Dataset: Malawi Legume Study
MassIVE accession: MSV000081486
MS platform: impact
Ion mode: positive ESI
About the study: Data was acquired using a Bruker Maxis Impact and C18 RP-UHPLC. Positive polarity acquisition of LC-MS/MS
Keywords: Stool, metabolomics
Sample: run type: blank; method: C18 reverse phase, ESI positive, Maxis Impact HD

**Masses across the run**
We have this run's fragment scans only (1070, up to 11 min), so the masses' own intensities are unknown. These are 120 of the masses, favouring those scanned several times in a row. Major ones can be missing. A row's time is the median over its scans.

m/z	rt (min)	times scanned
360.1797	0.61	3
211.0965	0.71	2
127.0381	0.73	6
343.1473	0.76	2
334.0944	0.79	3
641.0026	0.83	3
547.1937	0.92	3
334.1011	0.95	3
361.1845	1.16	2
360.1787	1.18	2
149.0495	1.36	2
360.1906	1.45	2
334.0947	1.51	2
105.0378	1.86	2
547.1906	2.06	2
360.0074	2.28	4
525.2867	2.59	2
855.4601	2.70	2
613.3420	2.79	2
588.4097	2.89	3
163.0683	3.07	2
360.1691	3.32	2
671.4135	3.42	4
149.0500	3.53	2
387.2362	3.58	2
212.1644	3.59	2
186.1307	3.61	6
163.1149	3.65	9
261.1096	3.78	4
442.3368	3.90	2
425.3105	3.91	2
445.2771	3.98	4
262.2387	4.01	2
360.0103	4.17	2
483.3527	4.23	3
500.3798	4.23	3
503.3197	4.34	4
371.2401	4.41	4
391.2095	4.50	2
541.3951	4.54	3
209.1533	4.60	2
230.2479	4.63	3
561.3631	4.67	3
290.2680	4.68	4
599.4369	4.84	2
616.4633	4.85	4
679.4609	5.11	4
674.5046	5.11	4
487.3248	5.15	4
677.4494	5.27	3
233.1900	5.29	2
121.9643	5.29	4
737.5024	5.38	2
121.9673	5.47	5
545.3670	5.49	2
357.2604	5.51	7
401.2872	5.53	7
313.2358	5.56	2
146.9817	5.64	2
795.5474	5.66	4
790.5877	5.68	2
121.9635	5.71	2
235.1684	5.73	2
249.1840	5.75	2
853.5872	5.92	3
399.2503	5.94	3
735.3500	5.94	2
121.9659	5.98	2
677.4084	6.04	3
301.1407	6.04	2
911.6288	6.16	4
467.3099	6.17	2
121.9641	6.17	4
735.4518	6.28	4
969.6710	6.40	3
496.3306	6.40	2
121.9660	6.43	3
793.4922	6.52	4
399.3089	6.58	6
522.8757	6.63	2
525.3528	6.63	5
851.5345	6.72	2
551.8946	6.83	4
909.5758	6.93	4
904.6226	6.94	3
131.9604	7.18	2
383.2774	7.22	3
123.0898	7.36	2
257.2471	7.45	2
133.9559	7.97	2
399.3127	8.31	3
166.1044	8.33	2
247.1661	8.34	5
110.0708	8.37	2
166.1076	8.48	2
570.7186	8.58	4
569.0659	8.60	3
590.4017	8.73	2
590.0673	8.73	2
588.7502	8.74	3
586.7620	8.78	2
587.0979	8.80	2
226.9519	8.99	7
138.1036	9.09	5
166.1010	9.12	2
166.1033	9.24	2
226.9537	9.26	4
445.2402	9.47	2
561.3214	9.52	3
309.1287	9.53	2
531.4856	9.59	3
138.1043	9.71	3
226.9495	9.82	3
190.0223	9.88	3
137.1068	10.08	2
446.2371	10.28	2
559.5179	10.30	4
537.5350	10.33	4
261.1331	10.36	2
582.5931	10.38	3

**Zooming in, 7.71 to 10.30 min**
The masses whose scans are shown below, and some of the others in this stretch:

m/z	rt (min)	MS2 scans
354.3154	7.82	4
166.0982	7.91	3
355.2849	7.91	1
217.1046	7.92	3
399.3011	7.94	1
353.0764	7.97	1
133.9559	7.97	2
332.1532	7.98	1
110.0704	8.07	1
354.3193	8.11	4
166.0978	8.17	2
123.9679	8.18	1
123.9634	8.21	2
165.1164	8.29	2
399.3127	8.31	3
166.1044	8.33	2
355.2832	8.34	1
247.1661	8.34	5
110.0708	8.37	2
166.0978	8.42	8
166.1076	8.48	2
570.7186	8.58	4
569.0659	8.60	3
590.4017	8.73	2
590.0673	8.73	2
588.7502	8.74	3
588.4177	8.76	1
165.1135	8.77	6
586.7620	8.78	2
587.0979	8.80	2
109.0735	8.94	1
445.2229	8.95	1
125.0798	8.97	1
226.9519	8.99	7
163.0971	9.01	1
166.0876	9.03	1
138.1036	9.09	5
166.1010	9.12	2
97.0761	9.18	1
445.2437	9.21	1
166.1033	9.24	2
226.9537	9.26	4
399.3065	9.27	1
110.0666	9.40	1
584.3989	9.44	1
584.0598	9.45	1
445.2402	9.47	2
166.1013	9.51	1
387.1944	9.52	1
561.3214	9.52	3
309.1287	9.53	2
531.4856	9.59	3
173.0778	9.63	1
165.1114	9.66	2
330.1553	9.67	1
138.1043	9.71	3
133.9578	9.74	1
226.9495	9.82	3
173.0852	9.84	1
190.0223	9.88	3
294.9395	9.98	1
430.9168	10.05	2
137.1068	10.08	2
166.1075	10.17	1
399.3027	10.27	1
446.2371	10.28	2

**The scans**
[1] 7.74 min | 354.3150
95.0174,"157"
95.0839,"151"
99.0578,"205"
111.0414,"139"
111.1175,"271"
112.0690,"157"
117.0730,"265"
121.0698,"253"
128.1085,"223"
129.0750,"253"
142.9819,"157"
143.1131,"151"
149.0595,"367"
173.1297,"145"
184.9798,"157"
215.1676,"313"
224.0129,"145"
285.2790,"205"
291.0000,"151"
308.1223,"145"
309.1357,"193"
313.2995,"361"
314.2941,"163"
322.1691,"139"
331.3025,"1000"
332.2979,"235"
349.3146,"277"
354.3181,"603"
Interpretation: Low-mass fragments fit 111.1175 C8H15+.

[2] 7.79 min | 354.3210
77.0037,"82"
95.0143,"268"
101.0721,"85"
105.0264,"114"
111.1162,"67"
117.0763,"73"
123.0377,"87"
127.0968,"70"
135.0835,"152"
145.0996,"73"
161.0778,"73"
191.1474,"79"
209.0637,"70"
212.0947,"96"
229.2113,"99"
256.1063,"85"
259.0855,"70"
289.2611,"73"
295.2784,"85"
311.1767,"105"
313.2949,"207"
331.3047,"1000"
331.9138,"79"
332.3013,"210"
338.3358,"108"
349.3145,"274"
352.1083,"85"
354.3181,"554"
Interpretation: Low-mass fragments fit 111.1162 C8H15+, 101.0721 C4H9N2O+.

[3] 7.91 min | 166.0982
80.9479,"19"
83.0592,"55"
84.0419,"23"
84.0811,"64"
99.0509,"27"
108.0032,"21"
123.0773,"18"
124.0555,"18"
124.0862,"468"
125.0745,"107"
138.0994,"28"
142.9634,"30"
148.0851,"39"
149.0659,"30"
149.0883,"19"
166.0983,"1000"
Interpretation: Ion C8H12N3O+, likely [M+H]+ of C8H11N3O; structure open. A better scan would help confirm this.
Chance of each structure for C8H11N3O [M+H]+: CC(=O)Nc1cnc(C)nc1C (in silico): 5%; N-(2,5-dimethylpyrimidin-4-yl)acetamide, CC(=O)Nc1nc(C)ncc1C (in silico): 5%; N-(4,6-dimethylpyrimidin-2-yl)acetamide, CC(=O)Nc1nc(C)cc(C)n1: 4%; 1-(4,6-dimethyl-1,3,5-triazin-2-yl)propan-2-one, CC(=O)Cc1nc(C)nc(C)n1: 4%; other: 82%
Peak assignments: 83.0592 C4H7N2+ (loss of C4H5NO); 84.0811 C5H10N+ (loss of C3H2N2O); 124.0862 C6H10N3+ (loss of C2H2O); 166.0983 C8H12N3O+ precursor

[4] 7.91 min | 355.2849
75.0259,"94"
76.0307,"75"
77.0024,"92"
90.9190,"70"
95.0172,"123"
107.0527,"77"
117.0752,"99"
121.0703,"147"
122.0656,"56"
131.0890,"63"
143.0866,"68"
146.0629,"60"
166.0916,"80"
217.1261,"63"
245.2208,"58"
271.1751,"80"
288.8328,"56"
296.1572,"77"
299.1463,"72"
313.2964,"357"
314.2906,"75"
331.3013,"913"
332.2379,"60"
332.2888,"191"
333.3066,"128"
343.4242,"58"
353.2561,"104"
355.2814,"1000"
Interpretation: Low-mass fragments fit 143.0866 C11H11+.

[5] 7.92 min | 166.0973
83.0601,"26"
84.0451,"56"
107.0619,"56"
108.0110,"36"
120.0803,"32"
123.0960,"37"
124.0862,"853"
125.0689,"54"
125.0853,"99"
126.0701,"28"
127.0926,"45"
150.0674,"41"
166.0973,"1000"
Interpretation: Ion C8H12N3O+, likely [M+H]+ of C8H11N3O; structure open. A better scan would help confirm this.
Chance of each structure for C8H11N3O [M+H]+: N-(2,5-dimethylpyrimidin-4-yl)acetamide, CC(=O)Nc1nc(C)ncc1C (in silico): 6%; N-(2,6-dimethylpyrimidin-4-yl)acetamide, CC(=O)Nc1cc(C)nc(C)n1 (in silico): 5%; N-(4,6-dimethylpyrimidin-2-yl)acetamide, CC(=O)Nc1nc(C)cc(C)n1: 5%; other: 84%
Peak assignments: 84.0451 C4H6NO+ (loss of C4H6N2); 124.0862 C6H10N3+ (loss of C2H2O); 150.0674 C7H8N3O+ (loss of CH4); 166.0973 C8H12N3O+ precursor

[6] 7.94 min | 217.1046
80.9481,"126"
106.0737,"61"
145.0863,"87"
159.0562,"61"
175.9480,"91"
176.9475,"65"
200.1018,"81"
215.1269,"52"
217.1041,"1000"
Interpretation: Likely inorganic or metal-containing ion. A better scan would help confirm this.

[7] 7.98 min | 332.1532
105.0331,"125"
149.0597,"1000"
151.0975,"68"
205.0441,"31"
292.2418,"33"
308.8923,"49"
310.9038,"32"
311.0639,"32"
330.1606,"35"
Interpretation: Ranked ion formulas (unconfirmed): C15H26NO5S+ 0.16.

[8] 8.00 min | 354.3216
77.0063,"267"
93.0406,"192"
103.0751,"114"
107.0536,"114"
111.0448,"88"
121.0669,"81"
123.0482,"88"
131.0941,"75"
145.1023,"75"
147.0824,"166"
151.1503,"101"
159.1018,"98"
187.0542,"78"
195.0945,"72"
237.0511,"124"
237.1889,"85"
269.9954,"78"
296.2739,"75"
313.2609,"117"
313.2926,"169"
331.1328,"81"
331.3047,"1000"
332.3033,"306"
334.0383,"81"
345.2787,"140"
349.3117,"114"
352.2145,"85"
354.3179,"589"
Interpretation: Low-mass fragments fit 145.1023 C11H13+, 111.0448 C6H7O2+.

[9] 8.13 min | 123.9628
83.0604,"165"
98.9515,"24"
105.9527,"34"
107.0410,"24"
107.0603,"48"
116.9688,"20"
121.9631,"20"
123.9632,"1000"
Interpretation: Neutral losses: H2O to 105.9527.

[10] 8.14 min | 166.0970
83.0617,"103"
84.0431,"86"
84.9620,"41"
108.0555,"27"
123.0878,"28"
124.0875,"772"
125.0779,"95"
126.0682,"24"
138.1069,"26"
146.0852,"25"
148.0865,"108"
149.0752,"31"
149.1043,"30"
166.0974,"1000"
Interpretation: Ion formula probably C8H12N3O+. A better scan would help confirm this.
Chance of each structure for C8H11N3O [M+H]+: CC(=O)Nc1cnc(C)nc1C (in silico): 5%; N-(2,5-dimethylpyrimidin-4-yl)acetamide, CC(=O)Nc1nc(C)ncc1C (in silico): 4%; N-(4,6-dimethylpyrimidin-2-yl)acetamide, CC(=O)Nc1nc(C)cc(C)n1: 4%; 1-(4,6-dimethyl-1,3,5-triazin-2-yl)propan-2-one, CC(=O)Cc1nc(C)nc(C)n1: 4%; other: 83%
Peak assignments: 83.0617 C4H7N2+ (loss of C4H5NO); 124.0875 C6H10N3+ (loss of C2H2O); 148.0865 C8H10N3+ (loss of H2O); 166.0974 C8H12N3O+ precursor

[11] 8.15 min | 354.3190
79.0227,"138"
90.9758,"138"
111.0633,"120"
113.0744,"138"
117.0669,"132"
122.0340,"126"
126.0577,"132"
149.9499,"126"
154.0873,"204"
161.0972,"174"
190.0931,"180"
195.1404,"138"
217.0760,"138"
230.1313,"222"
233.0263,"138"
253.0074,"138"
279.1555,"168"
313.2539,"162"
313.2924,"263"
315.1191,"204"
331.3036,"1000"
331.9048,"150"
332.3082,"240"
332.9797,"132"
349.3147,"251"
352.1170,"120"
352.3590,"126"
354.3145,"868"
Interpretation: Low-mass fragments fit 154.0873 C8H12NO2+.

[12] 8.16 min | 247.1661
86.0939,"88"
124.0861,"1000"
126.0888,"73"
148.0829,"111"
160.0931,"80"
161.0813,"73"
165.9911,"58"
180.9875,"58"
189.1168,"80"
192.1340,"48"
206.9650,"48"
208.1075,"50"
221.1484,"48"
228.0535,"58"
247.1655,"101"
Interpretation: Ion formula probably C12H19N6+. A better scan would help confirm this.
Peak assignments: 124.0861 C6H10N3+; 161.0813 C8H9N4+ (loss of C4H10N2); 247.1655 C12H19N6+ precursor

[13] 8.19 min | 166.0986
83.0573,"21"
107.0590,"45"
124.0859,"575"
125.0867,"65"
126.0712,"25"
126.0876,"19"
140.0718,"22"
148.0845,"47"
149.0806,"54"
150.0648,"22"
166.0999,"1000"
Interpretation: Ranked ion formulas (unconfirmed): C8H12N3O+ 0.15.

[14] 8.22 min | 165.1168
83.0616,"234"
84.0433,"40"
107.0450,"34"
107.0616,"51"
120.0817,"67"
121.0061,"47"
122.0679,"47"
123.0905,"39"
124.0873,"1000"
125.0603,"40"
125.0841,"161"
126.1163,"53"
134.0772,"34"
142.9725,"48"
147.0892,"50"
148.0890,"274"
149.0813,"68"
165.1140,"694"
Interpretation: Low-mass fragments fit 120.0817 C8H10N+.

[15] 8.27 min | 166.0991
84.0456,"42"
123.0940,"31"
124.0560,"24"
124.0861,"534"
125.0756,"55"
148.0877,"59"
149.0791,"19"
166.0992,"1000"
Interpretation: Neutral losses: H2O to 148.0877. Low-mass fragments fit 84.0456 C4H6NO+.

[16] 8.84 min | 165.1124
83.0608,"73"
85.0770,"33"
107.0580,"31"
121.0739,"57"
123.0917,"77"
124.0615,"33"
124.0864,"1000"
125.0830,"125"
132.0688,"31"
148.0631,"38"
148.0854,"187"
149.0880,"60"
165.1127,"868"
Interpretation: The ion is C8H13N4+.
Peak assignments: 83.0608 C4H7N2+ (loss of C4H6N2); 123.0917 C7H11N2+ (loss of CH2N2); 124.0864 C6H10N3+ (loss of C2H3N); 125.0830 C5H9N4+ (loss of C3H4); 165.1127 C8H13N4+ precursor

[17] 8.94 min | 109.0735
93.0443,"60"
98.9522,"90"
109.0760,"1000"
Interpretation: Ion formula probably C6H9N2+.

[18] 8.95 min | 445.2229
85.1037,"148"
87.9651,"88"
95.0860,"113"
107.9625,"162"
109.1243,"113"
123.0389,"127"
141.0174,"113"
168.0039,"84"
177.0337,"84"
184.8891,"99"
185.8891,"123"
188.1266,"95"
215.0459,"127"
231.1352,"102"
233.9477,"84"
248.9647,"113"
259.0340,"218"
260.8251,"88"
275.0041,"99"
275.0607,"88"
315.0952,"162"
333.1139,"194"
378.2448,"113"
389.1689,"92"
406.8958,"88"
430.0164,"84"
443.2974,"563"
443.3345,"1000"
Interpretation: Low-mass fragments fit 95.0860 C7H11+.

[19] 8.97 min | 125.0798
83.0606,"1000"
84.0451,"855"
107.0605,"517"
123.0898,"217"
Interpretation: Ion C5H9N4+, likely [M+H]+ of C5H8N4; structure open.

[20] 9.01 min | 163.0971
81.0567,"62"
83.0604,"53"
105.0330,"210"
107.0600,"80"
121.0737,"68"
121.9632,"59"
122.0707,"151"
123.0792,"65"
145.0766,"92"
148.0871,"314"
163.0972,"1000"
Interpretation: Ion formula probably C8H11N4+.
Peak assignments: 83.0604 C4H7N2+ (loss of C4H4N2); 107.0600 C6H7N2+ (loss of C2H4N2); 122.0707 C6H8N3+ (loss of C2H3N); 163.0972 C8H11N4+ precursor

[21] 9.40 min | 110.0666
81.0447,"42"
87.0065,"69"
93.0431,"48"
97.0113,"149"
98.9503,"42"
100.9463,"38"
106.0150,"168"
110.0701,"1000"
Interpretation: Not annotated.

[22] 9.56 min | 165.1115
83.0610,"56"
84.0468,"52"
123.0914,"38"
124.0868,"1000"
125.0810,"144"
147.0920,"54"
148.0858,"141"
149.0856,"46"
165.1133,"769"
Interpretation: The ion is C8H13N4+.
Peak assignments: 83.0610 C4H7N2+ (loss of C4H6N2); 124.0868 C6H10N3+ (loss of C2H3N); 125.0810 C5H9N4+ (loss of C3H4); 148.0858 C8H10N3+ (loss of NH3); 165.1133 C8H13N4+ precursor

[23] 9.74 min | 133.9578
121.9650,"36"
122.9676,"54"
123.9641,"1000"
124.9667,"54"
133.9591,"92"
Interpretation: Likely inorganic or metal-containing ion.

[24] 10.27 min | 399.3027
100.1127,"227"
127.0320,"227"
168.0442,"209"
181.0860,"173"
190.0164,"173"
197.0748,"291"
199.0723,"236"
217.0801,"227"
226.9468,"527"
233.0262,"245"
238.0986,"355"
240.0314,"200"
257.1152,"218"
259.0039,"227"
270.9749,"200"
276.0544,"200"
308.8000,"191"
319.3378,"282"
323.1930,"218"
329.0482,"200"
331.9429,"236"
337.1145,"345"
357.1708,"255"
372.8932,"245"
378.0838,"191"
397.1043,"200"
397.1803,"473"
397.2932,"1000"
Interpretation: Neutral losses: HPO3 to 319.3378. Low-mass fragments fit 100.1127 C6H14N+.

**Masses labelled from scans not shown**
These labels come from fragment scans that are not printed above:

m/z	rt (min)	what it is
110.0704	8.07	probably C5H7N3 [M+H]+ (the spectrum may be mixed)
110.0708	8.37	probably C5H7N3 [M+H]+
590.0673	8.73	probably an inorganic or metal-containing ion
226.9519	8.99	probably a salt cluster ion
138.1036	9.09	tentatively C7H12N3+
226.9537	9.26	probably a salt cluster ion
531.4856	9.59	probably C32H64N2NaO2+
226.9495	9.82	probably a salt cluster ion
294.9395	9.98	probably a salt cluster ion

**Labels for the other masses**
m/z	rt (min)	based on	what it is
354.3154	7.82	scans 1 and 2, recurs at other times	unknown (perhaps background, or a peak's tail)
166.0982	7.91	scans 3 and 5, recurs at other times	probably C8H11N3O [M+H]+ (perhaps background, or a peak's tail)
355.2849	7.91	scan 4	unknown
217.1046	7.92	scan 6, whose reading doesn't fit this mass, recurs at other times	unknown (perhaps background, or a peak's tail)
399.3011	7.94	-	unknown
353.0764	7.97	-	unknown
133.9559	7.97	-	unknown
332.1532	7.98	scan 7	unknown
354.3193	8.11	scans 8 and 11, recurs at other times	unknown (perhaps background, or a peak's tail)
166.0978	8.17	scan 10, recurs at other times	tentatively C8H12N3O+ (perhaps background, or a peak's tail)
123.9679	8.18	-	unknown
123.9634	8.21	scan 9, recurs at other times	unknown (perhaps background, or a peak's tail)
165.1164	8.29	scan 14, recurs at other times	unknown (perhaps background, or a peak's tail)
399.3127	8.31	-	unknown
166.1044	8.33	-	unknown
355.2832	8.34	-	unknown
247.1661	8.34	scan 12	tentatively C12H19N6+
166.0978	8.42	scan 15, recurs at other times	unknown (perhaps background, or a peak's tail)
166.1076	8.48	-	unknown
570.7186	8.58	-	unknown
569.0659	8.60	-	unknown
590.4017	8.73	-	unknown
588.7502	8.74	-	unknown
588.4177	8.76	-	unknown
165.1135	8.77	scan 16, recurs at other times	C8H13N4+ (perhaps background, or a peak's tail)
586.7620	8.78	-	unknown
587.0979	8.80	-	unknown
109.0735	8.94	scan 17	tentatively C6H9N2+
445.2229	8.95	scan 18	unknown
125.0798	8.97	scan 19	probably C5H8N4 [M+H]+
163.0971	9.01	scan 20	tentatively C8H11N4+
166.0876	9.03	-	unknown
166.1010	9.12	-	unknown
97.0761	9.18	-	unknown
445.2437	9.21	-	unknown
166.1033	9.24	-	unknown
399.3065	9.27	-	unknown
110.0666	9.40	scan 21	unknown
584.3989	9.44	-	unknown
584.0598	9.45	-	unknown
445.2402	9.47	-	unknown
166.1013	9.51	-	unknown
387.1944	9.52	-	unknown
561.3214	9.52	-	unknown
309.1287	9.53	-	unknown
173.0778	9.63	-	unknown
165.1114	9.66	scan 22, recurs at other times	C8H13N4+ (perhaps background, or a peak's tail)
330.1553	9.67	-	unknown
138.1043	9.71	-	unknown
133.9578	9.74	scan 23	probably an inorganic or metal-containing ion
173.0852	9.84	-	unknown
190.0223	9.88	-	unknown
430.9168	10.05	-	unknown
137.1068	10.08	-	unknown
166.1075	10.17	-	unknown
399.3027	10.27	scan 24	unknown
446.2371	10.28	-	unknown